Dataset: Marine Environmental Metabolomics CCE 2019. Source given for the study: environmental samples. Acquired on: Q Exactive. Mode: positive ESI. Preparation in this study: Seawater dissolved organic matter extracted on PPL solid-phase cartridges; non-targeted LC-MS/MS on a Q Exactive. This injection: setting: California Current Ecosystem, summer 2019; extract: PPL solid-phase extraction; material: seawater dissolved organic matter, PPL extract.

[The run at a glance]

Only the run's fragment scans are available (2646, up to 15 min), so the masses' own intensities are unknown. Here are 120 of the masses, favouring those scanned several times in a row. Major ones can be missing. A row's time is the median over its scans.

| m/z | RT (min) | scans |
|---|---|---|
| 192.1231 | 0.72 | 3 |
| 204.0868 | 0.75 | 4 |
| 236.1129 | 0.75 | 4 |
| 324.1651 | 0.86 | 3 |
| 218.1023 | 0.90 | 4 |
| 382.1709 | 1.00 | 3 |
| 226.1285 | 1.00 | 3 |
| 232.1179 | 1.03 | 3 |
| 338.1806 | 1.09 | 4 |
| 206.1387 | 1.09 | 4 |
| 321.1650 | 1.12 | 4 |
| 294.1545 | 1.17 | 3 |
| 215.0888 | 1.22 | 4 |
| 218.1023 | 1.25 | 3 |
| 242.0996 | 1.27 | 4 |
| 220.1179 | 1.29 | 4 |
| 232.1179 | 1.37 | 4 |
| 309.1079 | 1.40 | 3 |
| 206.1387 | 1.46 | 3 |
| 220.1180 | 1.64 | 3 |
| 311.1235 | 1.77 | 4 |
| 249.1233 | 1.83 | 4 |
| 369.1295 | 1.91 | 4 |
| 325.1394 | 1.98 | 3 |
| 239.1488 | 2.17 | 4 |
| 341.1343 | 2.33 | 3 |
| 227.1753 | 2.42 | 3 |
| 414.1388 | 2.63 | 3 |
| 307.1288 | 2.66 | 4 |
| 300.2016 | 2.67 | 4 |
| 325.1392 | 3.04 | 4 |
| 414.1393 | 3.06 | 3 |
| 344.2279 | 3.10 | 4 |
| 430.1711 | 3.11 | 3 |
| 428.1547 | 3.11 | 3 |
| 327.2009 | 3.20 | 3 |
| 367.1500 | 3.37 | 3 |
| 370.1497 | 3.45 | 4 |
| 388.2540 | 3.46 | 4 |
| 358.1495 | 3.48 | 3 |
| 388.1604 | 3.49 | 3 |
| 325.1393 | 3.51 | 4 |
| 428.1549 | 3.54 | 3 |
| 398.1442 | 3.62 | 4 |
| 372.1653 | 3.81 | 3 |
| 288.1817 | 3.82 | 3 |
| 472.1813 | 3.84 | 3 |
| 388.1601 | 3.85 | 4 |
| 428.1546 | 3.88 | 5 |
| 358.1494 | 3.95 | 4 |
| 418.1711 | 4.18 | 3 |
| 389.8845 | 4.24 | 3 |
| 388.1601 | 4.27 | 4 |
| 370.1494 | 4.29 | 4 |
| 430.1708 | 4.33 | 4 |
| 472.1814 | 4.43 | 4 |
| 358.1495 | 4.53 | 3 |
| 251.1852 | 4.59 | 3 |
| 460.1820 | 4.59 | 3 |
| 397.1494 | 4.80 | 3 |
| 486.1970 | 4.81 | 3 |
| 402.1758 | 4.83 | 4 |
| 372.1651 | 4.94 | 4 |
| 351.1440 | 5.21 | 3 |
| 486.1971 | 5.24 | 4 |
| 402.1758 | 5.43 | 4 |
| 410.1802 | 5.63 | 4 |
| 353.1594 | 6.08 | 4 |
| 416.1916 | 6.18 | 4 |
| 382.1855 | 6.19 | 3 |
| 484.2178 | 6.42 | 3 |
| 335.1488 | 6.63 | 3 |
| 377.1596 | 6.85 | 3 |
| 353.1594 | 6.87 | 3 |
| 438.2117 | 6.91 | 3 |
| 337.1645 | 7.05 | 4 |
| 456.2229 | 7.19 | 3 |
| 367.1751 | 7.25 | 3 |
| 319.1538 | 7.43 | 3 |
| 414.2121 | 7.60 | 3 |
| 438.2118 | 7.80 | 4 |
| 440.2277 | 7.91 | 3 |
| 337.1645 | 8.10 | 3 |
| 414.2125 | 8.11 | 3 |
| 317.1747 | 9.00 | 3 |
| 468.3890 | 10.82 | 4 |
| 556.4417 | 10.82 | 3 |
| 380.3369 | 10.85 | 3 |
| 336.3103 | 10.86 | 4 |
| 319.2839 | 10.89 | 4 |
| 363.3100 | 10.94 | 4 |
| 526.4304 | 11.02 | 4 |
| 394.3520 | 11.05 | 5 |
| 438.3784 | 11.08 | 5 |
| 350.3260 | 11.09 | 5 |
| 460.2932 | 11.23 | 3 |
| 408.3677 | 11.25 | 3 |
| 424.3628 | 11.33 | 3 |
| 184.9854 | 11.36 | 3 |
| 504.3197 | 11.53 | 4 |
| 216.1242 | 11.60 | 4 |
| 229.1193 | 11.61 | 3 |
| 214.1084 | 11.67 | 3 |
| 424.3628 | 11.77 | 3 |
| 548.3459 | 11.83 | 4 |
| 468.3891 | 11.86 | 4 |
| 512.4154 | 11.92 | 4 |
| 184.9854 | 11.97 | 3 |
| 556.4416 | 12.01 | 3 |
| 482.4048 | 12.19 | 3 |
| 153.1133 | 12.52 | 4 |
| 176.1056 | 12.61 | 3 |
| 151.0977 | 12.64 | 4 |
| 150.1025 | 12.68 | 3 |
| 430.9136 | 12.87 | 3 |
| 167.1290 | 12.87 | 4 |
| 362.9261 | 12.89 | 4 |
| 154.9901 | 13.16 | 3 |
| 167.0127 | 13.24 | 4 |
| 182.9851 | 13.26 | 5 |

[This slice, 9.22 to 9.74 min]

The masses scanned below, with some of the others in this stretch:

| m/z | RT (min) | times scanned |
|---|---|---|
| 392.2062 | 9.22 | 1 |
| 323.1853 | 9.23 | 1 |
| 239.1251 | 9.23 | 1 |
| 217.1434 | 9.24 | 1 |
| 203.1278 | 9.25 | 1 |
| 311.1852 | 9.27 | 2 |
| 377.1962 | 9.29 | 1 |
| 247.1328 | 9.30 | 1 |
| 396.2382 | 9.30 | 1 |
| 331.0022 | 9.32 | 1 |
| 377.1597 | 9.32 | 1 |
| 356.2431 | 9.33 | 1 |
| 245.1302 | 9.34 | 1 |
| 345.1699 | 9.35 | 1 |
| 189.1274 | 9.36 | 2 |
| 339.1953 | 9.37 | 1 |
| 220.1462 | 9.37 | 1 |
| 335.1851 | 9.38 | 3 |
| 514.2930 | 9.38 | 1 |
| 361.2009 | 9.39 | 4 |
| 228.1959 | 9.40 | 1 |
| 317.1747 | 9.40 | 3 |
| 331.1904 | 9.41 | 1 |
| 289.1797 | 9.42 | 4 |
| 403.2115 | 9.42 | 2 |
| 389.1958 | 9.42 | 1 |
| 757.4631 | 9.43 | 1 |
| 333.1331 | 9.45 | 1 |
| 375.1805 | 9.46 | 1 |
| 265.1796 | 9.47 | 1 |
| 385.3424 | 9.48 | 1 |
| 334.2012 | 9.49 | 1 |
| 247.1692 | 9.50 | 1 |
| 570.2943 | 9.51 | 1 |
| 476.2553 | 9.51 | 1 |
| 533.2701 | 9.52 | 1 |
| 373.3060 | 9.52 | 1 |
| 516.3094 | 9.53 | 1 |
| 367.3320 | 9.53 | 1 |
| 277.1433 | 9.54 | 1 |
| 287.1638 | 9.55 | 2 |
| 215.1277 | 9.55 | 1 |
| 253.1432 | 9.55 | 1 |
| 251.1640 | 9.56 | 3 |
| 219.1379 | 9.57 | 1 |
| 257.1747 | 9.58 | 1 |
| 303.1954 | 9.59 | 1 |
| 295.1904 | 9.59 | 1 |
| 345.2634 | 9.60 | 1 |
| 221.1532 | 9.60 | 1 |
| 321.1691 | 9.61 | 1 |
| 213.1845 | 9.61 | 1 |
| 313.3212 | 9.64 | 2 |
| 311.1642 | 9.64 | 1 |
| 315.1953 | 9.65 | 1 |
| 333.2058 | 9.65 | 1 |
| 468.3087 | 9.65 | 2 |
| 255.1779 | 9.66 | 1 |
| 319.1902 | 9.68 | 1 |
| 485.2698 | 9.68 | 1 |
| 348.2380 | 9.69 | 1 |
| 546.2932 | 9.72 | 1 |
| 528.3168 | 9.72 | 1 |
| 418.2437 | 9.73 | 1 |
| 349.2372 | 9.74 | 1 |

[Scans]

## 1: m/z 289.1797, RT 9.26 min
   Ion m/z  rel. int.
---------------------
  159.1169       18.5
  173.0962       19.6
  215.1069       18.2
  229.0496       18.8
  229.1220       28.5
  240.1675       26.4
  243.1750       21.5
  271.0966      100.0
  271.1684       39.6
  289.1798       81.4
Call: Composition C18H25O3+; not identified further. (p = 1.00).
Fragment ions:
289.1798: C18H25O3+ precursor
243.1750: C17H23O+ (CH2O2 lost)
229.1220: C15H17O2+ (C3H8O lost)
215.1069: C14H15O2+ (C4H10O lost)
173.0962: C12H13O+
159.1169: C12H15+

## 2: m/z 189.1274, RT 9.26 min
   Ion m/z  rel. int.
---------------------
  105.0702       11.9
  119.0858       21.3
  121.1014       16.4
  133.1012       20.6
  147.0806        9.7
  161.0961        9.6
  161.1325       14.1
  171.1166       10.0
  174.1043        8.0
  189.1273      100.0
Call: Composition C13H17O+; not identified further. (p = 1.00).
Fragment ions:
189.1273: C13H17O+ precursor
174.1043: C12H14O+•
171.1166: C13H15+ (H2O lost)
161.1325: C12H17+ (CO lost)
161.0961: C11H13O+ (C2H4 lost)
147.0806: C10H11O+ (C3H6 lost)
133.1012: C10H13+ (C3H4O lost)
121.1014: C9H13+ (C4H4O lost)
119.0858: C9H11+ (C4H6O lost)
105.0702: C8H9+ (C5H8O lost)

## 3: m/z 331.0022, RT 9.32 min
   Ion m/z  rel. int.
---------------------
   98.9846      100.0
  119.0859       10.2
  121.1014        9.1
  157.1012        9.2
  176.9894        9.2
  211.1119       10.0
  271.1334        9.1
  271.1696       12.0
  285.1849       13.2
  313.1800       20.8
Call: Small ions: 121.1014 C9H13+, 119.0859 C9H11+.

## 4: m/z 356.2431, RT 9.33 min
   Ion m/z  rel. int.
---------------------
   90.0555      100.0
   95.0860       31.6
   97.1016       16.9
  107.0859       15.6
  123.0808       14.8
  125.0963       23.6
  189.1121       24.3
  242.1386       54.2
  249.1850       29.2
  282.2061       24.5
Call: Ion C19H34NO5+, likely [M+H]+ of C19H33NO5; structure open. (p = 0.91). Likely class: Carboxylic acids and derivatives.
Fragment ions:
282.2061: C16H28NO3+ (C3H6O2 lost)
249.1850: C16H25O2+
242.1386: C12H20NO4+
189.1121: C9H17O4+
125.0963: C8H13O+
123.0808: C8H11O+
107.0859: C8H11+
97.1016: C7H13+
95.0860: C7H11+
90.0555: C3H8NO2+

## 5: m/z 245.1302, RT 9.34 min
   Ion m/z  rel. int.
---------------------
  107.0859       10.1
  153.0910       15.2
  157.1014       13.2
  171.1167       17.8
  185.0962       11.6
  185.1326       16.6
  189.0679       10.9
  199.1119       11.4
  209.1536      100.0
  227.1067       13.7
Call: Neutral losses: HCl to 209.1536, C4H8 to 189.0679. Small ions: 171.1167 C13H15+, 157.1014 C12H13+, 107.0859 C8H11+.

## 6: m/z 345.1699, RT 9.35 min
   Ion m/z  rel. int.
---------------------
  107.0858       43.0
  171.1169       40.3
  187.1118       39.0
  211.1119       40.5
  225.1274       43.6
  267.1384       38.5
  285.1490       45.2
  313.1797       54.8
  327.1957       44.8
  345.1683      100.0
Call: Composition C20H25O5+; not identified further. (p = 1.00).
Fragment ions:
345.1683: C20H25O5+ precursor
285.1490: C18H21O3+ (C2H4O2 lost)
267.1384: C18H19O2+ (C2H6O3 lost)
225.1274: C16H17O+
211.1119: C15H15O+
187.1118: C13H15O+
171.1169: C13H15+
107.0858: C8H11+

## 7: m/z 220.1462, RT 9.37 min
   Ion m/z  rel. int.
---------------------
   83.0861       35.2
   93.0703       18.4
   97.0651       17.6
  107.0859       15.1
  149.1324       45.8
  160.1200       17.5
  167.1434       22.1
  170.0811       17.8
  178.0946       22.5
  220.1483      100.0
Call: Small ions: 167.1434 C11H19O+, 149.1324 C11H17+, 107.0859 C8H11+, 97.0651 C6H9O+, 93.0703 C7H9+, 83.0861 C6H11+.

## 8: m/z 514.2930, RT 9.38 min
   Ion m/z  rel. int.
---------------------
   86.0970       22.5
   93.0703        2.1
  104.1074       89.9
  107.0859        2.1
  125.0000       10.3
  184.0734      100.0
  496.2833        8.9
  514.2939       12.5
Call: Fragments are those of a lysophosphatidylcholine. Mass fits LPC 18:5, C26H44NO7P, as [M+H]+.
Fragment ions:
514.2939: C26H45NO7P+ precursor
496.2833: C26H43NO6P+ (H2O lost)
184.0734: C5H15NO4P+
125.0000: C2H6O4P+
104.1074: C5H14NO+
86.0970: C5H12N+

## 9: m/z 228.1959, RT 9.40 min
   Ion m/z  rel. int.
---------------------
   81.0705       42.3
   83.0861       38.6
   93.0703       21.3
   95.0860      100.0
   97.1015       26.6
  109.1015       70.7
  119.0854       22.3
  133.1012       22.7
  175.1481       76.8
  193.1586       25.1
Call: Composition C13H26NO2+; not identified further. (p = 1.00). Likely class: Fatty Acyls.
Fragment ions:
193.1586: C13H21O+ (H2O + NH3 lost)
175.1481: C13H19+ (2 H2O + NH3 lost)
133.1012: C10H13+
119.0854: C9H11+
109.1015: C8H13+
97.1015: C7H13+
95.0860: C7H11+
93.0703: C7H9+
83.0861: C6H11+
81.0705: C6H9+

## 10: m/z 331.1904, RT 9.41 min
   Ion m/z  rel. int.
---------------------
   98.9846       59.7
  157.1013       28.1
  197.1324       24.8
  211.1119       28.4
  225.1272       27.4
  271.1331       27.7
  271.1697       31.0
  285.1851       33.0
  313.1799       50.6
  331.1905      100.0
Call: Composition C20H27O4+; not identified further. (p = 1.00).
Fragment ions:
331.1905: C20H27O4+ precursor
313.1799: C20H25O3+ (H2O lost)
285.1851: C19H25O2+ (CH2O2 lost)
271.1697: C18H23O2+ (C2H4O2 lost)
271.1331: C17H19O3+ (C3H8O lost)
225.1272: C16H17O+
211.1119: C15H15O+
197.1324: C15H17+
157.1013: C12H13+

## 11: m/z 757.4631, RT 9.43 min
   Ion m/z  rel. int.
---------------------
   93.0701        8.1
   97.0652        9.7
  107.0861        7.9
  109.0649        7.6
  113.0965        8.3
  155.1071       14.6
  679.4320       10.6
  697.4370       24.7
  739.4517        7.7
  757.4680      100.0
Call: Ion formula probably C42H65N2O10+. A better scan would help confirm this. (p = 0.86).
Fragment ions:
757.4680: C42H65N2O10+ precursor
739.4517: C42H63N2O9+ (H2O lost)
679.4320: C40H59N2O7+ (C2H6O3 lost)
155.1071: C9H15O2+
113.0965: C7H13O+
109.0649: C7H9O+
107.0861: C8H11+
97.0652: C6H9O+
93.0701: C7H9+

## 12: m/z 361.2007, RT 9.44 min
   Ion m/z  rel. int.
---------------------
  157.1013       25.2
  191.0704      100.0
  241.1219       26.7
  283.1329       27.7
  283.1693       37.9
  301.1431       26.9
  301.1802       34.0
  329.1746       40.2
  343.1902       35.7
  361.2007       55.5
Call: Composition C21H29O5+; not identified further. (p = 1.00).
Fragment ions:
361.2007: C21H29O5+ precursor
343.1902: C21H27O4+ (H2O lost)
329.1746: C20H25O4+ (CH4O lost)
301.1802: C19H25O3+ (C2H4O2 lost)
301.1431: C18H21O4+ (C3H8O lost)
283.1693: C19H23O2+ (C2H6O3 lost)
283.1329: C18H19O3+
241.1219: C16H17O2+
191.0704: C11H11O3+
157.1013: C12H13+

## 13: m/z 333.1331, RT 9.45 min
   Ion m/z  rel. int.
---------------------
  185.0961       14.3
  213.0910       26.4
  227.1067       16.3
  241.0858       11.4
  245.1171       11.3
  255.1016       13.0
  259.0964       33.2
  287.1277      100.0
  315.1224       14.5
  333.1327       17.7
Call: Ion C18H21O6+, likely [M+H]+ of C18H20O6; structure open. (p = 0.90).
Fragment ions:
333.1327: C18H21O6+ precursor
315.1224: C18H19O5+ (H2O lost)
287.1277: C17H19O4+ (CH2O2 lost)
259.0964: C15H15O4+ (C3H6O2 lost)
255.1016: C16H15O3+ (C2H6O3 lost)
245.1171: C15H17O3+ (C3H4O3 lost)
241.0858: C15H13O3+ (C3H8O3 lost)
227.1067: C15H15O2+
213.0910: C14H13O2+
185.0961: C13H13O+

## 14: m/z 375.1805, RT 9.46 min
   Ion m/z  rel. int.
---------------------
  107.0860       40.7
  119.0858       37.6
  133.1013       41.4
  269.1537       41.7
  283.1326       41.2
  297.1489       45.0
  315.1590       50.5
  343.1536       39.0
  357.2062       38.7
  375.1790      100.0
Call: Composition C21H27O6+; not identified further. (p = 1.00).
Fragment ions:
375.1790: C21H27O6+ precursor
343.1536: C20H23O5+ (CH4O lost)
315.1590: C19H23O4+ (C2H4O2 lost)
297.1489: C19H21O3+ (C2H6O3 lost)
283.1326: C18H19O3+ (C3H8O3 lost)
269.1537: C18H21O2+
133.1013: C10H13+
119.0858: C9H11+
107.0860: C8H11+

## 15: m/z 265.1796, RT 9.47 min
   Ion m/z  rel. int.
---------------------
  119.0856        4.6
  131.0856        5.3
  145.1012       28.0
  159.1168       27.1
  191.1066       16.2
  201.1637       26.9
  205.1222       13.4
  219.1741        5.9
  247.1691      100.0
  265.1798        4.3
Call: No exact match. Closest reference: parthenolide, C=C1C(=O)OC2C1CCC(C)=CCCC1(C)OC21 ([M+H]+ 249.1485), shifted by +16.0313 (+CH4). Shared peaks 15, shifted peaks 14. Formula C16H24O3, [M+H]+. The scaffold is a hypothesis.
Fragment ions:
265.1798: C16H25O3+ precursor
247.1691: C16H23O2+ (H2O lost)
219.1741: C15H23O+ (CH2O2 lost)
205.1222: C13H17O2+ (C3H8O lost)
201.1637: C15H21+ (CH2O2 + H2O lost)
191.1066: C12H15O2+ (C4H10O lost)
159.1168: C12H15+
131.0856: C10H11+
119.0856: C9H11+

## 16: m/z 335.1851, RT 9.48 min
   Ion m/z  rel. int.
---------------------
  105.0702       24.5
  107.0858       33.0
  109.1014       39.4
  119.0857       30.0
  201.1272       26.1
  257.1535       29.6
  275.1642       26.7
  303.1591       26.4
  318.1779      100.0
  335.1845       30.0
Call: Composition C19H27O5+; not identified further. (p = 1.00).
Fragment ions:
335.1845: C19H27O5+ precursor
303.1591: C18H23O4+ (CH4O lost)
275.1642: C17H23O3+ (C2H4O2 lost)
257.1535: C17H21O2+ (C2H6O3 lost)
201.1272: C14H17O+
119.0857: C9H11+
109.1014: C8H13+
107.0858: C8H11+
105.0702: C8H9+

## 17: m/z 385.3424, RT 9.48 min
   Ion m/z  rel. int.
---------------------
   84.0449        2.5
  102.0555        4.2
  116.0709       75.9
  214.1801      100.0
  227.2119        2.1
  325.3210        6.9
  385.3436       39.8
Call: Ion C22H45N2O3+, likely [M+H]+ of C22H44N2O3; structure open. (p = 0.98). Likely class: Organonitrogen compounds.
Fragment ions:
385.3436: C22H45N2O3+ precursor
325.3210: C20H41N2O+ (C2H4O2 lost)
214.1801: C12H24NO2+
116.0709: C5H10NO2+
102.0555: C4H8NO2+

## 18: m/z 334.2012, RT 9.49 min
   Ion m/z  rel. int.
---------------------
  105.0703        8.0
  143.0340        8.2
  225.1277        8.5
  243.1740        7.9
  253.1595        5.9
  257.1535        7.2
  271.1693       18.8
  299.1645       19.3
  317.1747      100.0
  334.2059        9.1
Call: Ion C19H28NO4+, likely [M+NH4]+ of C19H24O4; structure open. (p = 0.97).
Fragment ions:
334.2059: C19H28NO4+ precursor
317.1747: C19H25O4+ (NH3 lost)
299.1645: C19H23O3+ (H2O + NH3 lost)
271.1693: C18H23O2+ (CH5NO2 lost)
257.1535: C17H21O2+ (C2H7NO2 lost)
253.1595: C18H21O+
243.1740: C17H23O+ (C2H5NO3 lost)
225.1277: C16H17O+
143.0340: C6H7O4+
105.0703: C8H9+

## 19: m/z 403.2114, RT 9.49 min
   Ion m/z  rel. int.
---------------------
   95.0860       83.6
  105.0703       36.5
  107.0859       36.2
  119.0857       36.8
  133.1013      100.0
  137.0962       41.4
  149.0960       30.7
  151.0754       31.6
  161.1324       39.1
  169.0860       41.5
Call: Ion C23H31O6+, likely [M+H]+ of C23H30O6; structure open. (p = 0.77).
Fragment ions:
169.0860: C9H13O3+
161.1324: C12H17+
151.0754: C9H11O2+
149.0960: C10H13O+
137.0962: C9H13O+
133.1013: C10H13+
119.0857: C9H11+
107.0859: C8H11+
105.0703: C8H9+
95.0860: C7H11+

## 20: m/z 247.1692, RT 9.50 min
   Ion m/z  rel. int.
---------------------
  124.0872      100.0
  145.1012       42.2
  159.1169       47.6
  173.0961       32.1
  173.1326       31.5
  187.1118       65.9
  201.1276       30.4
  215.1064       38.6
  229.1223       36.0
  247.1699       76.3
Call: Elutes with scan 15, and together they fit one molecule, C16H24O3, as [M+H]+ there and [M+H-H2O]+ here. That would make the ion C16H23O2+.
Fragment ions:
247.1699: C16H23O2+ precursor
201.1276: C14H17O+ (C2H6O lost)
187.1118: C13H15O+ (C3H8O lost)
173.1326: C13H17+ (C3H6O2 lost)
173.0961: C12H13O+ (C4H10O lost)
159.1169: C12H15+ (C4H8O2 lost)

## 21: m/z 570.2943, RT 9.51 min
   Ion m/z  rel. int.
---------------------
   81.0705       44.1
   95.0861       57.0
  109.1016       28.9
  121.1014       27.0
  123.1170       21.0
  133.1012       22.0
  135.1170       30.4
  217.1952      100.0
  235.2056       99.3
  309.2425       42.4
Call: Ion C25H48NO11S+, likely [M+NH4]+ of C25H44O11S; structure open. (p = 0.86).
Fragment ions:
309.2425: C19H33O3+
235.2056: C16H27O+
217.1952: C16H25+
135.1170: C10H15+
133.1012: C10H13+
123.1170: C9H15+
121.1014: C9H13+
109.1016: C8H13+
95.0861: C7H11+
81.0705: C6H9+

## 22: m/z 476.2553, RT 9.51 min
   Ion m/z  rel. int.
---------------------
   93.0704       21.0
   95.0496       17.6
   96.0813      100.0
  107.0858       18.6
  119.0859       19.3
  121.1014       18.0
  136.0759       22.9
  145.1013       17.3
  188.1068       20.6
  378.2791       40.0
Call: Neutral losses: H3PO4 to 378.2791. Small ions: 136.0759 C8H10NO+, 121.1014 C9H13+, 119.0859 C9H11+, 107.0858 C8H11+, 96.0813 C6H10N+, 95.0496 C6H7O+, 93.0704 C7H9+. Possible markers: 136.0759 (tyrosine immonium). Formula candidates: C26H39NO5P+, score 0.24.

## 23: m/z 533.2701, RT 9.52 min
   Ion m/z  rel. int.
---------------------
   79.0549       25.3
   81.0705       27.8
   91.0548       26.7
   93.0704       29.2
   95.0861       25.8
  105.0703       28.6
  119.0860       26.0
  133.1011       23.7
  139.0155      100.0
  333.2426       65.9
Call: Small ions: 133.1011 C10H13+, 119.0860 C9H11+, 105.0703 C8H9+, 95.0861 C7H11+, 93.0704 C7H9+, 91.0548 C7H7+, 81.0705 C6H9+. Possible markers: 91.0548 (benzyl or tropylium).

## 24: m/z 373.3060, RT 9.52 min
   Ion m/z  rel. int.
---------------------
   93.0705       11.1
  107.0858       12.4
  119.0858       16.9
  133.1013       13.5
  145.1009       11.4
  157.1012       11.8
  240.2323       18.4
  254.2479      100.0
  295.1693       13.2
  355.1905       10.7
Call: Ion formula probably C20H41N2O4+. This ion alone may not settle the call. (p = 0.55).
Fragment ions:
254.2479: C16H32NO+
240.2323: C15H30NO+
157.1012: C12H13+
133.1013: C10H13+
119.0858: C9H11+
107.0858: C8H11+
93.0705: C7H9+

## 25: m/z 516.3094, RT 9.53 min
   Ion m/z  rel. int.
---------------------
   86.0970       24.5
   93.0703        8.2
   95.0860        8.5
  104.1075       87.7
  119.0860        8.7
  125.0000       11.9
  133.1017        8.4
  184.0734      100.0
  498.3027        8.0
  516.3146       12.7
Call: [M+H]+ of LPC 18:4, C26H46NO7P (rule-based lipid annotation).
Fragment ions:
516.3146: C26H47NO7P+ precursor
184.0734: C5H15NO4P+
133.1017: C10H13+
125.0000: C2H6O4P+
119.0860: C9H11+
104.1075: C5H14NO+
95.0860: C7H11+
93.0703: C7H9+
86.0970: C5H12N+

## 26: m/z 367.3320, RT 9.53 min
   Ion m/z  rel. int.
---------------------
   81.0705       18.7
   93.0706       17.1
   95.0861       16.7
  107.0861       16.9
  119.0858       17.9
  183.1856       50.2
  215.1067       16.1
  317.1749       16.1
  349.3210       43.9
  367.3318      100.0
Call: Composition C22H43N2O2+; not identified further. A better scan would help confirm this. (p = 0.96).
Fragment ions:
367.3318: C22H43N2O2+ precursor
349.3210: C22H41N2O+ (H2O lost)
183.1856: C11H23N2+
119.0858: C9H11+
107.0861: C8H11+
95.0861: C7H11+
93.0706: C7H9+
81.0705: C6H9+

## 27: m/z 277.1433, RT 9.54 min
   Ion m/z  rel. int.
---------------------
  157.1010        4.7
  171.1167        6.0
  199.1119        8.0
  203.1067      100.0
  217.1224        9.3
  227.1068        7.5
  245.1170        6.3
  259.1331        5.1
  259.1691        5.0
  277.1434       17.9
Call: Composition C16H21O4+; not identified further. (p = 1.00).
Fragment ions:
277.1434: C16H21O4+ precursor
259.1331: C16H19O3+ (H2O lost)
245.1170: C15H17O3+ (CH4O lost)
227.1068: C15H15O2+
217.1224: C14H17O2+ (C2H4O2 lost)
203.1067: C13H15O2+ (C3H6O2 lost)
199.1119: C14H15O+ (C2H6O3 lost)
171.1167: C13H15+
157.1010: C12H13+

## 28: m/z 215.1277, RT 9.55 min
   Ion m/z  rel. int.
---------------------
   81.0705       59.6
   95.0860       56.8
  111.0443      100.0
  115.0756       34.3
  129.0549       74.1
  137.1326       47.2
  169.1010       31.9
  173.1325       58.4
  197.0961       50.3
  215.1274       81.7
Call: Ion formula probably C11H19O4+. (p = 0.87).
Fragment ions:
215.1274: C11H19O4+ precursor
137.1326: C10H17+ (CH2O4 lost)
129.0549: C6H9O3+ (C5H10O lost)
115.0756: C6H11O2+
111.0443: C6H7O2+
95.0860: C7H11+
81.0705: C6H9+

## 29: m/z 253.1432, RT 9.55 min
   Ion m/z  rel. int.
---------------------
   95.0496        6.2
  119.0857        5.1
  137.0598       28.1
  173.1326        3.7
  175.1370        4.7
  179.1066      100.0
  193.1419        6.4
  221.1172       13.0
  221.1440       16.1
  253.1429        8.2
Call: Ion C14H21O4+, likely [M+H]+ of C14H20O4; structure open. (p = 0.87).
Fragment ions:
253.1429: C14H21O4+ precursor
221.1172: C13H17O3+ (CH4O lost)
179.1066: C11H15O2+ (C3H6O2 lost)
137.0598: C8H9O2+
119.0857: C9H11+
95.0496: C6H7O+

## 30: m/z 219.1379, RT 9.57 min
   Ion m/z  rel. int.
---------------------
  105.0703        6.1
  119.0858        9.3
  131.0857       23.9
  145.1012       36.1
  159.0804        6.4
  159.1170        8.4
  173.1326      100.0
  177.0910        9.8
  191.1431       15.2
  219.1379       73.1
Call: Composition C14H19O2+; not identified further. (p = 1.00).
Fragment ions:
219.1379: C14H19O2+ precursor
191.1431: C13H19O+ (CO lost)
177.0910: C11H13O2+ (C3H6 lost)
173.1326: C13H17+ (CH2O2 lost)
159.1170: C12H15+ (C2H4O2 lost)
159.0804: C11H11O+ (C3H8O lost)
131.0857: C10H11+ (C4H8O2 lost)
119.0858: C9H11+
105.0703: C8H9+

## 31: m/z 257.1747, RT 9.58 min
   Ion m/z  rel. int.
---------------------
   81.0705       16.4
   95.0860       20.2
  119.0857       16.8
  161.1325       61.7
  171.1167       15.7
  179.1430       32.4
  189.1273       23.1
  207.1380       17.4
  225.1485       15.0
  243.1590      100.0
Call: A weak lead: FA 13:2;O2 methyl ester, C14H24O4, [M+H]+. (p = 0.56).
Fragment ions:
243.1590: C13H23O4+ (CH2 lost)
225.1485: C13H21O3+ (CH4O lost)
207.1380: C13H19O2+
189.1273: C13H17O+
179.1430: C12H19O+ (C2H6O3 lost)
171.1167: C13H15+
161.1325: C12H17+
119.0857: C9H11+
95.0860: C7H11+
81.0705: C6H9+

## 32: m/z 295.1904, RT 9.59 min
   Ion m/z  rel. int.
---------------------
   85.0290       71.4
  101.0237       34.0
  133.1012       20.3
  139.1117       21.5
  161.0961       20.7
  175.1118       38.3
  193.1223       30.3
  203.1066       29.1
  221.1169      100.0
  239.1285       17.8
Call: Ion C17H27O4+, likely [M+H]+ of C17H26O4; structure open. (p = 0.83).
Fragment ions:
239.1285: C13H19O4+ (C4H8 lost)
221.1169: C13H17O3+ (C4H10O lost)
193.1223: C12H17O2+
175.1118: C12H15O+
161.0961: C11H13O+
139.1117: C9H15O+
133.1012: C10H13+
101.0237: C4H5O3+
85.0290: C4H5O2+

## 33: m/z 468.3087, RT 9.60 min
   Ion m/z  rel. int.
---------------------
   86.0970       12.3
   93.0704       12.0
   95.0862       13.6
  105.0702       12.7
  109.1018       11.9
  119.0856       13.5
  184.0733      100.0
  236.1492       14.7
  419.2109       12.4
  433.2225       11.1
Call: Level 3: LPC 14:0 | C22H46NO7P | [M+H]+. Branching and the place of the chain on the backbone are not determined.
Fragment ions:
184.0733: C5H15NO4P+
119.0856: C9H11+
109.1018: C8H13+
105.0702: C8H9+
95.0862: C7H11+
93.0704: C7H9+
86.0970: C5H12N+

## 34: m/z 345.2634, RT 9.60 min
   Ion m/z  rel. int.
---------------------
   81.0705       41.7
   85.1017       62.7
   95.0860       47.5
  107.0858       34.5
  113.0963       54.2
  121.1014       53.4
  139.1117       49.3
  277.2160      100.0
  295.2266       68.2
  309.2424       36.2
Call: A weak lead: FA 18:1;O3 methyl ester, C19H36O5, [M+H]+. (p = 0.54).
Fragment ions:
309.2424: C19H33O3+ (2 H2O lost)
295.2266: C18H31O3+
277.2160: C18H29O2+
139.1117: C9H15O+
121.1014: C9H13+
113.0963: C7H13O+
107.0858: C8H11+
95.0860: C7H11+
85.1017: C6H13+
81.0705: C6H9+

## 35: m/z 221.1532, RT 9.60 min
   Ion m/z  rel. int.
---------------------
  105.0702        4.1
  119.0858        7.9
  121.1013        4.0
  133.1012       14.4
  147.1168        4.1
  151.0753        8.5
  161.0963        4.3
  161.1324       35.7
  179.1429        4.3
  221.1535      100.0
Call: Composition C14H21O2+; not identified further. (p = 1.00).
Fragment ions:
221.1535: C14H21O2+ precursor
179.1429: C12H19O+ (C2H2O lost)
161.1324: C12H17+ (C2H4O2 lost)
161.0963: C11H13O+ (C3H8O lost)
151.0753: C9H11O2+ (C5H10 lost)
147.1168: C11H15+ (C3H6O2 lost)
133.1012: C10H13+ (C4H8O2 lost)
121.1013: C9H13+
119.0858: C9H11+
105.0702: C8H9+

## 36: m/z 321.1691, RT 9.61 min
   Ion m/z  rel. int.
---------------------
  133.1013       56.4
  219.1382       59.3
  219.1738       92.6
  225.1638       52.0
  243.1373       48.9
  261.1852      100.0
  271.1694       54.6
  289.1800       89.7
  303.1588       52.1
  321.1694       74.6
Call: Ion C18H25O5+, likely [M+H]+ of C18H24O5; structure open. (p = 0.70).
Fragment ions:
321.1694: C18H25O5+ precursor
303.1588: C18H23O4+ (H2O lost)
225.1638: C17H21+ (CH4O5 lost)
219.1738: C15H23O+
219.1382: C14H19O2+
133.1013: C10H13+

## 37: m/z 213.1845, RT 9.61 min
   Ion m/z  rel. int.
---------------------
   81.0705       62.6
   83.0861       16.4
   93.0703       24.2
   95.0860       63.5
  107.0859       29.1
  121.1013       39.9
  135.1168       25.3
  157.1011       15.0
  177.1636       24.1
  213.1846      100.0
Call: Composition C13H25O2+; not identified further. (p = 1.00).
Fragment ions:
213.1846: C13H25O2+ precursor
177.1636: C13H21+ (2 H2O lost)
135.1168: C10H15+
107.0859: C8H11+
95.0860: C7H11+
93.0703: C7H9+
83.0861: C6H11+
81.0705: C6H9+

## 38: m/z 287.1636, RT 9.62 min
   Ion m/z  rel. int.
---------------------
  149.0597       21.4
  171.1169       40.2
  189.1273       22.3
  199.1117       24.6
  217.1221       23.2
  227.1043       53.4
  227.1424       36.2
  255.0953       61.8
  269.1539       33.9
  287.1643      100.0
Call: Composition C18H23O3+; not identified further. (p = 1.00).
Fragment ions:
287.1643: C18H23O3+ precursor
269.1539: C18H21O2+ (H2O lost)
217.1221: C14H17O2+ (C4H6O lost)
199.1117: C14H15O+ (C4H8O2 lost)
189.1273: C13H17O+ (C5H6O2 lost)
171.1169: C13H15+
149.0597: C9H9O2+

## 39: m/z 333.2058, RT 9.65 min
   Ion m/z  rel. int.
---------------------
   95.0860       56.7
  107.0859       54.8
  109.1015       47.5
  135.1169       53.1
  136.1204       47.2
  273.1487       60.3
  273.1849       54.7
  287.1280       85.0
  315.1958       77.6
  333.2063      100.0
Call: Composition C20H29O4+; not identified further. (p = 0.99).
Fragment ions:
333.2063: C20H29O4+ precursor
315.1958: C20H27O3+ (H2O lost)
273.1849: C18H25O2+ (C2H4O2 lost)
273.1487: C17H21O3+ (C3H8O lost)
135.1169: C10H15+
109.1015: C8H13+
107.0859: C8H11+
95.0860: C7H11+

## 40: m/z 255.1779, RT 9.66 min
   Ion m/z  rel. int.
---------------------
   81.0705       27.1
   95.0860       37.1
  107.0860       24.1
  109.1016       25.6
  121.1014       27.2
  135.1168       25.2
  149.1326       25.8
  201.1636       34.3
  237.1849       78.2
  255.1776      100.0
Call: Small ions: 149.1326 C11H17+, 135.1168 C10H15+, 121.1014 C9H13+, 109.1016 C8H13+, 107.0860 C8H11+, 95.0860 C7H11+, 81.0705 C6H9+.

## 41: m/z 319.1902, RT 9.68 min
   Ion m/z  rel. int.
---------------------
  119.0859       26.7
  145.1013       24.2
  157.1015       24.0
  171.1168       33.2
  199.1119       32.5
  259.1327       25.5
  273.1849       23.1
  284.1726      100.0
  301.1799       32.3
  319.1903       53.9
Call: Composition C19H27O4+; not identified further. (p = 0.99).
Fragment ions:
319.1903: C19H27O4+ precursor
301.1799: C19H25O3+ (H2O lost)
273.1849: C18H25O2+ (CH2O2 lost)
259.1327: C16H19O3+ (C3H8O lost)
199.1119: C14H15O+
171.1168: C13H15+
157.1015: C12H13+
119.0859: C9H11+

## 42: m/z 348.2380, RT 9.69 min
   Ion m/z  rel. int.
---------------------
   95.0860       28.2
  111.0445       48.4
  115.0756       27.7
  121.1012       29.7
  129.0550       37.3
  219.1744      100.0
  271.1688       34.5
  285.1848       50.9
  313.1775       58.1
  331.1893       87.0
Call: Ion C17H34NO6+, likely [M+NH4]+ of C17H30O6; structure open. (p = 0.86).
Fragment ions:
219.1744: C15H23O+
129.0550: C6H9O3+
121.1012: C9H13+
115.0756: C6H11O2+
111.0445: C6H7O2+
95.0860: C7H11+

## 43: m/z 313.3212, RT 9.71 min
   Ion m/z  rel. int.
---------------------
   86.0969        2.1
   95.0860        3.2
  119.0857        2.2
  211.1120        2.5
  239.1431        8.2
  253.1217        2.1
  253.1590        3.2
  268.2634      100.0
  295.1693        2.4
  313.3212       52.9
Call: Tentatively N-[3-(dimethylamino)propyl]tetradecanamide, CCCCCCCCCCCCCC(=O)NCCCN(C)C or a related isomer (C19H40N2O, [M+H]+). (p = 0.62). Likely class: Fatty Acyls.
Fragment ions:
313.3212: C19H41N2O+ precursor
268.2634: C17H34NO+ (C2H7N lost)

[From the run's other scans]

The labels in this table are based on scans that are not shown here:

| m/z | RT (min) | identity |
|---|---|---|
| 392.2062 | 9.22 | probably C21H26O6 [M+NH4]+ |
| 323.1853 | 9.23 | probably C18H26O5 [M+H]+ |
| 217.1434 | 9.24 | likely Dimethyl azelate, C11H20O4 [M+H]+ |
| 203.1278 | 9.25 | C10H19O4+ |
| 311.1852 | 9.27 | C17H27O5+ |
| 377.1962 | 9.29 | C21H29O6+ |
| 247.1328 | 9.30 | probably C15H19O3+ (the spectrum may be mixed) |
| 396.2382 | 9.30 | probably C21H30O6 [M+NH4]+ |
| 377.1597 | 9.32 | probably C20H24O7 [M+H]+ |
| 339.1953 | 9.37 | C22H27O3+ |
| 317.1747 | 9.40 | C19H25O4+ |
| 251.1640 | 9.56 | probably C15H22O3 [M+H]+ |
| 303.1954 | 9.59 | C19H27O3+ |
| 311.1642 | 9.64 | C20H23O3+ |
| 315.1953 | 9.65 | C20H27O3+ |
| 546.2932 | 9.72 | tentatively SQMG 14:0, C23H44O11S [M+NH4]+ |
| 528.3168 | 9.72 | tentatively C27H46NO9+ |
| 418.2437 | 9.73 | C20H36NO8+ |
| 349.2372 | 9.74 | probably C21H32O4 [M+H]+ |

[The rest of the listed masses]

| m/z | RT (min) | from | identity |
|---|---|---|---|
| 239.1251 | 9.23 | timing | probably [M+Na]+ of the molecule that gives 217.1434 (likely Dimethyl azelate) |
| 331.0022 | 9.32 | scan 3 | unlabelled |
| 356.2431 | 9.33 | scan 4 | probably C19H33NO5 [M+H]+ |
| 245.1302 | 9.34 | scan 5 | unlabelled |
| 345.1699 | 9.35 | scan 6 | C20H25O5+ |
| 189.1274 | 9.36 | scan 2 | C13H17O+ |
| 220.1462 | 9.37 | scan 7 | unlabelled |
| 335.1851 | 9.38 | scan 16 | C19H27O5+ |
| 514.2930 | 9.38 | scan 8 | LPC 18:5, C26H44NO7P [M+H]+ |
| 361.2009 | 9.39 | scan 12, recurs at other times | C21H29O5+ (perhaps background, or a peak's tail) |
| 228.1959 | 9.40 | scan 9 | C13H26NO2+ |
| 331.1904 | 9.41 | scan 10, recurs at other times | C20H27O4+ (perhaps background, or a peak's tail) |
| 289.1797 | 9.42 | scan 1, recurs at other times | C18H25O3+ (perhaps background, or a peak's tail) |
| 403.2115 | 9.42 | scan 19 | probably C23H30O6 [M+H]+ |
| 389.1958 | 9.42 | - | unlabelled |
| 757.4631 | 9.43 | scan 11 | tentatively C42H65N2O10+ |
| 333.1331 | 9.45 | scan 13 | probably C18H20O6 [M+H]+ |
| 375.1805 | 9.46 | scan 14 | C21H27O6+ |
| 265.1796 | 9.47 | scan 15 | probably C16H24O3 [M+H]+ |
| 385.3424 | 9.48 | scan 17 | probably C22H44N2O3 [M+H]+ |
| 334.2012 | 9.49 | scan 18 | probably C19H24O4 [M+NH4]+ |
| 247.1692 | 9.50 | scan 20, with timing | probably [M+H-H2O]+ of the molecule that gives 265.1796 (C16H24O3) |
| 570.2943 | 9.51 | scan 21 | probably C25H44O11S [M+NH4]+ |
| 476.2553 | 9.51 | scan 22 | unlabelled |
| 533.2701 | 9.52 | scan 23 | unlabelled |
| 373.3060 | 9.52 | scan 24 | tentatively C20H41N2O4+ |
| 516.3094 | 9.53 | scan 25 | LPC 18:4, C26H46NO7P [M+H]+ |
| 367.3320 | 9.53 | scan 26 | probably C22H43N2O2+ |
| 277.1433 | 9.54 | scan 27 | C16H21O4+ |
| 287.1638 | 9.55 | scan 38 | C18H23O3+ |
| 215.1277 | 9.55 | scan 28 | tentatively C11H19O4+ |
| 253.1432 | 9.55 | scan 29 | probably C14H20O4 [M+H]+ |
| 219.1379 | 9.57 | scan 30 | C14H19O2+ |
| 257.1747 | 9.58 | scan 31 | tentatively FA 13:2;O2 methyl ester, C14H24O4 [M+H]+ |
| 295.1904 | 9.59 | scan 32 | probably C17H26O4 [M+H]+ |
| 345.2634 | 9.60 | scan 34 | tentatively FA 18:1;O3 methyl ester, C19H36O5 [M+H]+ |
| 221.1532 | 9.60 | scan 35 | C14H21O2+ |
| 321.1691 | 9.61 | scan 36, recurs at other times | probably C18H24O5 [M+H]+ (perhaps background, or a peak's tail) |
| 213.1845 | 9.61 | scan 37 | C13H25O2+ |
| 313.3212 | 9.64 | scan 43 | tentatively N-[3-(dimethylamino)propyl]tetradecanamide or an isomer, C19H40N2O [M+H]+, usually a lab contaminant |
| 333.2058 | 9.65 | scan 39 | C20H29O4+ |
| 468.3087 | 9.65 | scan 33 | LPC 14:0, C22H46NO7P [M+H]+ |
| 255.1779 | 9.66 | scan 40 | unlabelled |
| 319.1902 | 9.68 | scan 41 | C19H27O4+ |
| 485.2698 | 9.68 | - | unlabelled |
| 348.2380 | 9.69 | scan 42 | probably C17H30O6 [M+NH4]+ |

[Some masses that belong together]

- At 9.24 min, 2 masses probably come from one molecule, likely Dimethyl azelate (C11H20O4): 217.1434 [M+H]+ and 239.1251 [M+Na]+.
- At 9.47 min, 2 masses probably come from one molecule, C16H24O3: 265.1796 [M+H]+ and 247.1692 [M+H-H2O]+.